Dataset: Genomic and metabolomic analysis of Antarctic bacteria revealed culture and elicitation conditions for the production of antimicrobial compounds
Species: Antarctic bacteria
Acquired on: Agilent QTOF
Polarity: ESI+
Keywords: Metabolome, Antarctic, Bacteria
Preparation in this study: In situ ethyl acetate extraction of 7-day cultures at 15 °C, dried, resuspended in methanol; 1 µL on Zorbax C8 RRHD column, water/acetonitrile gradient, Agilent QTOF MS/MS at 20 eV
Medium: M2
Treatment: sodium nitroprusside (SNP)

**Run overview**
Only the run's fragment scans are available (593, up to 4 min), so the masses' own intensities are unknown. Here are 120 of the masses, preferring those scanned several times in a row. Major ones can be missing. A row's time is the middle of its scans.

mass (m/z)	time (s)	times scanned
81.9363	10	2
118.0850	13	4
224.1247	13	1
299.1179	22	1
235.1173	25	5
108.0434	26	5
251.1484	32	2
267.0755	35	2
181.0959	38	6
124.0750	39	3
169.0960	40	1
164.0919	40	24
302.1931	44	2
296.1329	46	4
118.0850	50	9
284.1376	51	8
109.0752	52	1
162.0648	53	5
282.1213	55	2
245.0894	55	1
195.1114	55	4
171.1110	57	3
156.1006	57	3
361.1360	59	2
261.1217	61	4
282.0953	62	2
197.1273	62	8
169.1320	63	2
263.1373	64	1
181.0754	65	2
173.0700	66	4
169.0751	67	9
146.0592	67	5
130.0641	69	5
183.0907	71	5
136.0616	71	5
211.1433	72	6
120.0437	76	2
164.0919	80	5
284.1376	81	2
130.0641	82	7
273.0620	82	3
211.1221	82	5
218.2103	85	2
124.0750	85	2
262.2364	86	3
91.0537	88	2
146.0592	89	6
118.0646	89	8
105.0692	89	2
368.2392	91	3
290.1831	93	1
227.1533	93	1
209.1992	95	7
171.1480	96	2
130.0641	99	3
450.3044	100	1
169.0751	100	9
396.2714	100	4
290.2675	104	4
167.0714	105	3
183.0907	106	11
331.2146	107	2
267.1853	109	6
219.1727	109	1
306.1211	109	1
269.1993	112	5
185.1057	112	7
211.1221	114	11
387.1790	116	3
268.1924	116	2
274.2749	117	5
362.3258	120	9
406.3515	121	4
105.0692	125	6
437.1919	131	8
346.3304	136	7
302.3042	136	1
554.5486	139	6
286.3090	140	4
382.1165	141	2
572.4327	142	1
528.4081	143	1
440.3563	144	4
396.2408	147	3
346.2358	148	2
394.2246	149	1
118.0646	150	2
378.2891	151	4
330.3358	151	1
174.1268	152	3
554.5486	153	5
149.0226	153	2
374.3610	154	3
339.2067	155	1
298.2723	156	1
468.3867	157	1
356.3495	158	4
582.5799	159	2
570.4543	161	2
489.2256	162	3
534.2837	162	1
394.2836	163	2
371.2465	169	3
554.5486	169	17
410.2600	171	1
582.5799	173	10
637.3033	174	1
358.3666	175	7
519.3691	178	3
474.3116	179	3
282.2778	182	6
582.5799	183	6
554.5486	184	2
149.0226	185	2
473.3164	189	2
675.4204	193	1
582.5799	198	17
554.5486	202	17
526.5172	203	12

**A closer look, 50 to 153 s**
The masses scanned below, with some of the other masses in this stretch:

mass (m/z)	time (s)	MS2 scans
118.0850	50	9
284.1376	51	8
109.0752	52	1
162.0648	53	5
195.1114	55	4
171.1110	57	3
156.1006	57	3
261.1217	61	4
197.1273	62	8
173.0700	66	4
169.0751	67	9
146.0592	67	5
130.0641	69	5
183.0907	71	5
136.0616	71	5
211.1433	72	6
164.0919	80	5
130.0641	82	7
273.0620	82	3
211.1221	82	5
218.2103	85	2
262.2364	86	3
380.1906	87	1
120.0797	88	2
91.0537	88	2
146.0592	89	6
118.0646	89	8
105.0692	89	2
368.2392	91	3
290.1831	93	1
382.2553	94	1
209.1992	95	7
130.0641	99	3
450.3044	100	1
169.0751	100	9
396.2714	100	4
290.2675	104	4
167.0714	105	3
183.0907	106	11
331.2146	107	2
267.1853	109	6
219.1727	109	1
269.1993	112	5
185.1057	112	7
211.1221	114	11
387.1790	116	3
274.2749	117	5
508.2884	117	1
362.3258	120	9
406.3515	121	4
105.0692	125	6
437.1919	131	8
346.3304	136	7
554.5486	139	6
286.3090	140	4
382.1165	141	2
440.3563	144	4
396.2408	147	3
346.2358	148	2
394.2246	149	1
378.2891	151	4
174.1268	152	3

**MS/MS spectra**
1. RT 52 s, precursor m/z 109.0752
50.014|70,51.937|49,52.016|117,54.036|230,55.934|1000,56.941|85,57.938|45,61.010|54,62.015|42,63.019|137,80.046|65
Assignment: Best ion formula, uncertain: C6H9N2+. May be an in-source fragment. Much of the strong signal is not assigned to this ion.

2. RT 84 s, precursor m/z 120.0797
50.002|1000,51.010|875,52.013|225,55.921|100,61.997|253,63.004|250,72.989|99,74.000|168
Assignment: The ion is C8H10N+. Estimated probability 0.99.
Peak assignments:
- 50.002 = C3N+ loss of C5H10

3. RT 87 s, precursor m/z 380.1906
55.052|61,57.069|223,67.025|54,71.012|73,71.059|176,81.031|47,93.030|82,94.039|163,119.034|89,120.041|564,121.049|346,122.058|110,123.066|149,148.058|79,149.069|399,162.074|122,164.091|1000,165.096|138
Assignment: By mass alone: 71.059 C3H7N2+, 71.012 C3H3O2+, 57.069 C4H9+, 55.052 C4H7+.

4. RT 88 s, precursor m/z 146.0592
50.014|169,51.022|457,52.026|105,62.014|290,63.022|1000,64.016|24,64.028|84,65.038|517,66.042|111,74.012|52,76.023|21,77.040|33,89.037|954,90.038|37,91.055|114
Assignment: The ion is C9H8NO+. Estimated probability 1.00. Likely class: Indoles and derivatives.
Peak assignments:
- 51.022 = C4H3+ loss of C5H5NO
- 63.022 = C5H3+ loss of C4H5NO
- 65.038 = C5H5+ loss of C4H3NO
- 89.037 = C7H5+ loss of C2H3NO
- 91.055 = C7H7+ loss of C2HNO

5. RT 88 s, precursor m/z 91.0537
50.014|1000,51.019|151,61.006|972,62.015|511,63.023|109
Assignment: Best ion formula, uncertain: C7H7+. Estimated probability 0.83.
Peak assignments:
- 63.023 = C5H3+ loss of C2H4

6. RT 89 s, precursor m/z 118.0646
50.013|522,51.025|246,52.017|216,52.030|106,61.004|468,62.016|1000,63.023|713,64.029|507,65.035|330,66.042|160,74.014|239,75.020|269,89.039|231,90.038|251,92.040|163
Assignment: The ion is C8H8N+. Estimated probability 1.00.
Peak assignments:
- 52.017 = C3H2N+ loss of C5H6
- 63.023 = C5H3+ loss of C3H5N
- 89.039 = C7H5+ loss of CH3N

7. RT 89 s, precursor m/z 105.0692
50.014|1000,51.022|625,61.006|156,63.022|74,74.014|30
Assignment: The ion is C8H9+. Estimated probability 1.00.
Peak assignments:
- 51.022 = C4H3+ loss of C4H6
- 63.022 = C5H3+ loss of C3H6

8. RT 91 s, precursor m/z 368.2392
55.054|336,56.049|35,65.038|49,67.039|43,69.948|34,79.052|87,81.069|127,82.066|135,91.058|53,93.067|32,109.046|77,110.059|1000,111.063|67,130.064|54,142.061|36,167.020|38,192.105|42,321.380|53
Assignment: Best ion formula, uncertain: C20H34NO5+. A better scan would help confirm this. Estimated probability 0.72.
Peak assignments:
- 55.054 = C4H7+
- 65.038 = C5H5+
- 81.069 = C6H9+
- 82.066 = C5H8N+
- 110.059 = C6H8NO+
- 130.064 = C9H8N+

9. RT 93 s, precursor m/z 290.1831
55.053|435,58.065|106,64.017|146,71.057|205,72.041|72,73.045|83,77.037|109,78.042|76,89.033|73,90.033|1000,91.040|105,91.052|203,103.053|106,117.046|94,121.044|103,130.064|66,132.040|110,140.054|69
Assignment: By mass alone: 58.065 C3H8N+, 55.053 C4H7+.

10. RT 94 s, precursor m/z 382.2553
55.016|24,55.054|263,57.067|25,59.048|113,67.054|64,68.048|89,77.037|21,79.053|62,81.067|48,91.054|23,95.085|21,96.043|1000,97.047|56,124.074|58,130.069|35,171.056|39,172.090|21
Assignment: By mass alone: 59.048 C3H7O+, 55.054 C4H7+.

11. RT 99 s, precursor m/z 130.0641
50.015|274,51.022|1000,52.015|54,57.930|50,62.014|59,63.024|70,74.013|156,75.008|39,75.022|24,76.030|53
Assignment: [M+H]+ of Quinoline (C9H7N); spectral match. c1ccc2ncccc2c1.
Peak assignments:
- 51.022 = C4H3+ loss of C5H5N
- 63.024 = C5H3+ loss of C4H5N

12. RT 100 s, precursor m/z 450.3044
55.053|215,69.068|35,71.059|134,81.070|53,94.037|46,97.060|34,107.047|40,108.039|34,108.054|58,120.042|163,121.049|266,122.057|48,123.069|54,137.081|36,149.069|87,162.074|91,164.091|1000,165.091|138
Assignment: By mass alone: 81.070 C6H9+, 71.059 C3H7N2+, 55.053 C4H7+.

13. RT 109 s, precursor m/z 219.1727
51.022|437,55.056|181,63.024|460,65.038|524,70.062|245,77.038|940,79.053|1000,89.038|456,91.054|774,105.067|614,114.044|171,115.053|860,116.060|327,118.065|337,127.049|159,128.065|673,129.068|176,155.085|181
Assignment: The ion is C15H23O+. Estimated probability 0.96.
Peak assignments:
- 51.022 = C4H3+ loss of C11H20O
- 55.056 = C4H7+ loss of C11H16O
- 63.024 = C5H3+ loss of C10H20O
- 65.038 = C5H5+ loss of C10H18O
- 77.038 = C6H5+ loss of C9H18O
- 79.053 = C6H7+ loss of C9H16O
- 89.038 = C7H5+ loss of C8H18O
- 91.054 = C7H7+ loss of C8H16O
- 115.053 = C9H7+

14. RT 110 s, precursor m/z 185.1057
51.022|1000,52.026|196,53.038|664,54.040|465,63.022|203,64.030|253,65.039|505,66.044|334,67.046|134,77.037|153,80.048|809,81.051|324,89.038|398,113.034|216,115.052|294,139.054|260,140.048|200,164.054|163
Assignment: Ion C12H13N2+, likely [M+H]+ of C12H12N2; structure open. Estimated probability 0.97.
Peak assignments:
- 51.022 = C4H3+ loss of C8H10N2
- 53.038 = C4H5+ loss of C8H8N2
- 63.022 = C5H3+ loss of C7H10N2
- 65.039 = C5H5+ loss of C7H8N2
- 77.037 = C6H5+ loss of C6H8N2
- 80.048 = C5H6N+ loss of C7H7N
- 89.038 = C7H5+ loss of C5H8N2
- 139.054 = C11H7+ loss of CH6N2
- 140.048 = C10H6N+ loss of C2H7N

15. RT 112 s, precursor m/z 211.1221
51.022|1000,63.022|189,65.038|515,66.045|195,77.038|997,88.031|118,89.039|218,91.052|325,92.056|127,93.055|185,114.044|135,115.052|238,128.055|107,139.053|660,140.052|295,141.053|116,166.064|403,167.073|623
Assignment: Ion C14H15N2+, likely [M+H]+ of C14H14N2; structure open. Estimated probability 0.87.
Peak assignments:
- 51.022 = C4H3+ loss of C10H12N2
- 63.022 = C5H3+ loss of C9H12N2
- 65.038 = C5H5+ loss of C9H10N2
- 77.038 = C6H5+ loss of C8H10N2
- 89.039 = C7H5+ loss of C7H10N2
- 115.052 = C9H7+ loss of C5H8N2
- 139.053 = C11H7+ loss of C3H8N2
- 166.064 = C12H8N+ loss of C2H7N
Candidates for C14H14N2 [M+H]+, with the chance of each:
- N,N-diphenylaziridin-1-amine, c1ccc(N(c2ccccc2)N2CC2)cc1 0.07
- 2-ethenyl-1,1-diphenylhydrazine, C=CNN(c1ccccc1)c1ccccc1 0.05
- none of these 0.88

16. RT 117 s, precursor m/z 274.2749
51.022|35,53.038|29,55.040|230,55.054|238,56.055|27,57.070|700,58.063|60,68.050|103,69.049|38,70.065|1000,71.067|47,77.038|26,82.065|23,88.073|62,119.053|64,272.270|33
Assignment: Tentative: Lauryldiethanolamine (C16H35NO2, [M+H]+), CCCCCCCCCCCCN(CCO)CCO, or a close isomer. The spectrum does not place double bonds or branches.
Peak assignments:
- 55.054 = C4H7+
- 57.070 = C4H9+
- 68.050 = C4H6N+
- 70.065 = C4H8N+

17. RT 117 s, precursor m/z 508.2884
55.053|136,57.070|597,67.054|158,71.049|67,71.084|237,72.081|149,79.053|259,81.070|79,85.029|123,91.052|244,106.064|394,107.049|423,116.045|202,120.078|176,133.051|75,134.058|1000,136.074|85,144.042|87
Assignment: By mass alone: 85.029 C4H5O2+, 81.070 C6H9+, 72.081 C4H10N+, 71.084 C5H11+, 67.054 C5H7+, 57.070 C4H9+, 55.053 C4H7+.

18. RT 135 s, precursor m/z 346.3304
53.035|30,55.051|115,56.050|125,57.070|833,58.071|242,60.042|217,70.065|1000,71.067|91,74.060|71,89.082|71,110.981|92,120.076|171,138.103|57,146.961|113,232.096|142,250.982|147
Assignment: The ion is C20H44NO3+. Estimated probability 0.94. Likely class: Fatty Acyls.
Peak assignments:
- 57.070 = C4H9+

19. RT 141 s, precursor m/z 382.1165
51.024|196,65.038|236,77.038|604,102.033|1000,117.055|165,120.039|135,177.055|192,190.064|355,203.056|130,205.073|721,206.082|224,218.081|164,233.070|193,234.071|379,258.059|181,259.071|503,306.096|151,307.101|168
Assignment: By mass alone: 51.024 C4H3+.

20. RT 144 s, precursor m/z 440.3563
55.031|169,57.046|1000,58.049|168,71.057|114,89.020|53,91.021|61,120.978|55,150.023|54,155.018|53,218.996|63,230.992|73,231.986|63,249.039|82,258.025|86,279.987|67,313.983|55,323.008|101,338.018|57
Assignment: Best ion formula, uncertain: C22H50NO7+. A better scan would help confirm this. Much of the strong signal is not assigned to this ion.

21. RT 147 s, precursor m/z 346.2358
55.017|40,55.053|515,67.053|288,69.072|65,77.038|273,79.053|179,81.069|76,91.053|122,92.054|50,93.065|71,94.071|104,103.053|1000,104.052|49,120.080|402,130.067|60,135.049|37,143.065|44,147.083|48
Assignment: Ion C21H32NO3+, likely [M+H]+ of C21H31NO3; structure open. Estimated probability 0.90. Likely class: Carboxylic acids and derivatives.
Peak assignments:
- 55.017 = C3H3O+
- 55.053 = C4H7+
- 67.053 = C5H7+
- 77.038 = C6H5+
- 79.053 = C6H7+
- 81.069 = C6H9+
- 91.053 = C7H7+
- 103.053 = C8H7+
- 120.080 = C8H10N+

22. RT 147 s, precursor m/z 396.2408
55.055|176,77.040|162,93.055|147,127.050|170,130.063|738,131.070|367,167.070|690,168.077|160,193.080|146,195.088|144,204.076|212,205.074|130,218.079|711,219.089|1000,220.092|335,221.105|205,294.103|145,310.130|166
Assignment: By mass alone: 55.055 C4H7+.

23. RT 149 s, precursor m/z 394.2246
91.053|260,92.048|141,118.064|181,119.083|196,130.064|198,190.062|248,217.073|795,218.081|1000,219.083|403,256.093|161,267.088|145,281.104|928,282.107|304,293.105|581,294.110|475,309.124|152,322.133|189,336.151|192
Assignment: Best ion formula, uncertain: C25H29N3Na+. Another ion of the same compound would help confirm this. Estimated probability 0.86.
Peak assignments:
- 118.064 = C8H8N+
- 190.062 = C12H9NNa+
- 267.088 = C17H12N2Na+ loss of C8H17N
- 281.104 = C18H14N2Na+ loss of C7H15N
- 293.105 = C19H14N2Na+ loss of C6H15N
- 322.133 = C20H17N3Na+ loss of C5H12

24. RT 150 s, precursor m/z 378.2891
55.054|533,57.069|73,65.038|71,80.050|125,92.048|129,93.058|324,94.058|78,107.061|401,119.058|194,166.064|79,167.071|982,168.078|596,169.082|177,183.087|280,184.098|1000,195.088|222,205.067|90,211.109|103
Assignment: By mass alone: 80.050 C5H6N+, 57.069 C4H9+, 55.054 C4H7+.

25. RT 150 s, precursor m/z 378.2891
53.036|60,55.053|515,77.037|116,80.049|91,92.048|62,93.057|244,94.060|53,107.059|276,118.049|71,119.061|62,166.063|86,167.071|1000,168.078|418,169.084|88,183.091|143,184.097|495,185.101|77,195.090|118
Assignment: By mass alone: 118.049 C4H8NO3+, 55.053 C4H7+.

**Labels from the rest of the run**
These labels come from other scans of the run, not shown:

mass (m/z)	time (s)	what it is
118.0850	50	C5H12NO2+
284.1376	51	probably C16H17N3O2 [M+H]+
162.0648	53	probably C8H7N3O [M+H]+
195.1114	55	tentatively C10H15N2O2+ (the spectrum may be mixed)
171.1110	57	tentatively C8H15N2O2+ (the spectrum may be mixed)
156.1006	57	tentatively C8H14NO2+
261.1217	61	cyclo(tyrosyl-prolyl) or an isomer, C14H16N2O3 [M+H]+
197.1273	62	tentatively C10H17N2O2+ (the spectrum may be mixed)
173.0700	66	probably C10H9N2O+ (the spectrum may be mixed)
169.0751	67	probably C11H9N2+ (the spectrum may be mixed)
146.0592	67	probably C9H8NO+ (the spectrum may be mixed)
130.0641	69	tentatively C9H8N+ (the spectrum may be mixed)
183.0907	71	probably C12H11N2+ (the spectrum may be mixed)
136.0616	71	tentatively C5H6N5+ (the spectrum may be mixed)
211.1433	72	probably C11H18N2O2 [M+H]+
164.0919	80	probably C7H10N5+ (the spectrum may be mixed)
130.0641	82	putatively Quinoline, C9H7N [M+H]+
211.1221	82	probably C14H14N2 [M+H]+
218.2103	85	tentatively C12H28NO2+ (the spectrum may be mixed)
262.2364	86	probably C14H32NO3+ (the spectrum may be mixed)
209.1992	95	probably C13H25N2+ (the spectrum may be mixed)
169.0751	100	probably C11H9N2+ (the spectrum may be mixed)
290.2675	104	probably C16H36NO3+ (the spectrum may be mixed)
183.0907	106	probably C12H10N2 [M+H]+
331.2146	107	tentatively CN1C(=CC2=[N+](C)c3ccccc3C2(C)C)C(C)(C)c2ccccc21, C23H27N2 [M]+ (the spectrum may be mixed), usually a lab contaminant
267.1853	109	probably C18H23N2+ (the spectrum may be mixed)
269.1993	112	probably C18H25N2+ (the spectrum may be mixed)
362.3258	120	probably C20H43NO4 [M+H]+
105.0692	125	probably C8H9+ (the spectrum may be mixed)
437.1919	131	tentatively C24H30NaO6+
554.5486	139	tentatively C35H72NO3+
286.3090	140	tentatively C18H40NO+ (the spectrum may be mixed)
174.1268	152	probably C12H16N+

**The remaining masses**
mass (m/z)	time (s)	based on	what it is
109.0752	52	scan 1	tentatively C6H9N2+ (the spectrum may be mixed)
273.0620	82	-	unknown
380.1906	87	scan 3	unknown
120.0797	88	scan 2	C8H10N+
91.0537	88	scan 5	tentatively C7H7+
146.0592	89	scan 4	C9H8NO+
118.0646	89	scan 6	C8H8N+
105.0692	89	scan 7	C8H9+
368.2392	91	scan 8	tentatively C20H34NO5+
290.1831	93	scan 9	unknown
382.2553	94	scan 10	unknown
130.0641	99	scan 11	putatively Quinoline, C9H7N [M+H]+
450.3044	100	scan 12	unknown
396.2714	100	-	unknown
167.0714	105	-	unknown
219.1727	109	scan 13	C15H23O+
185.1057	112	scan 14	probably C12H12N2 [M+H]+
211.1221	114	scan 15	probably C14H14N2 [M+H]+
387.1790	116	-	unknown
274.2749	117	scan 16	tentatively Lauryldiethanolamine or an isomer, C16H35NO2 [M+H]+, usually a lab contaminant
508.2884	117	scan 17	unknown
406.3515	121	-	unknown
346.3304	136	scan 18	C20H44NO3+
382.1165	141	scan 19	unknown
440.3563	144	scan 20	tentatively C22H50NO7+ (the spectrum may be mixed), in a PEG-type series, so probably a contaminant
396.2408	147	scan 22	unknown
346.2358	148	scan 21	probably C21H31NO3 [M+H]+
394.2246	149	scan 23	tentatively C25H29N3Na+
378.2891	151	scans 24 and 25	unknown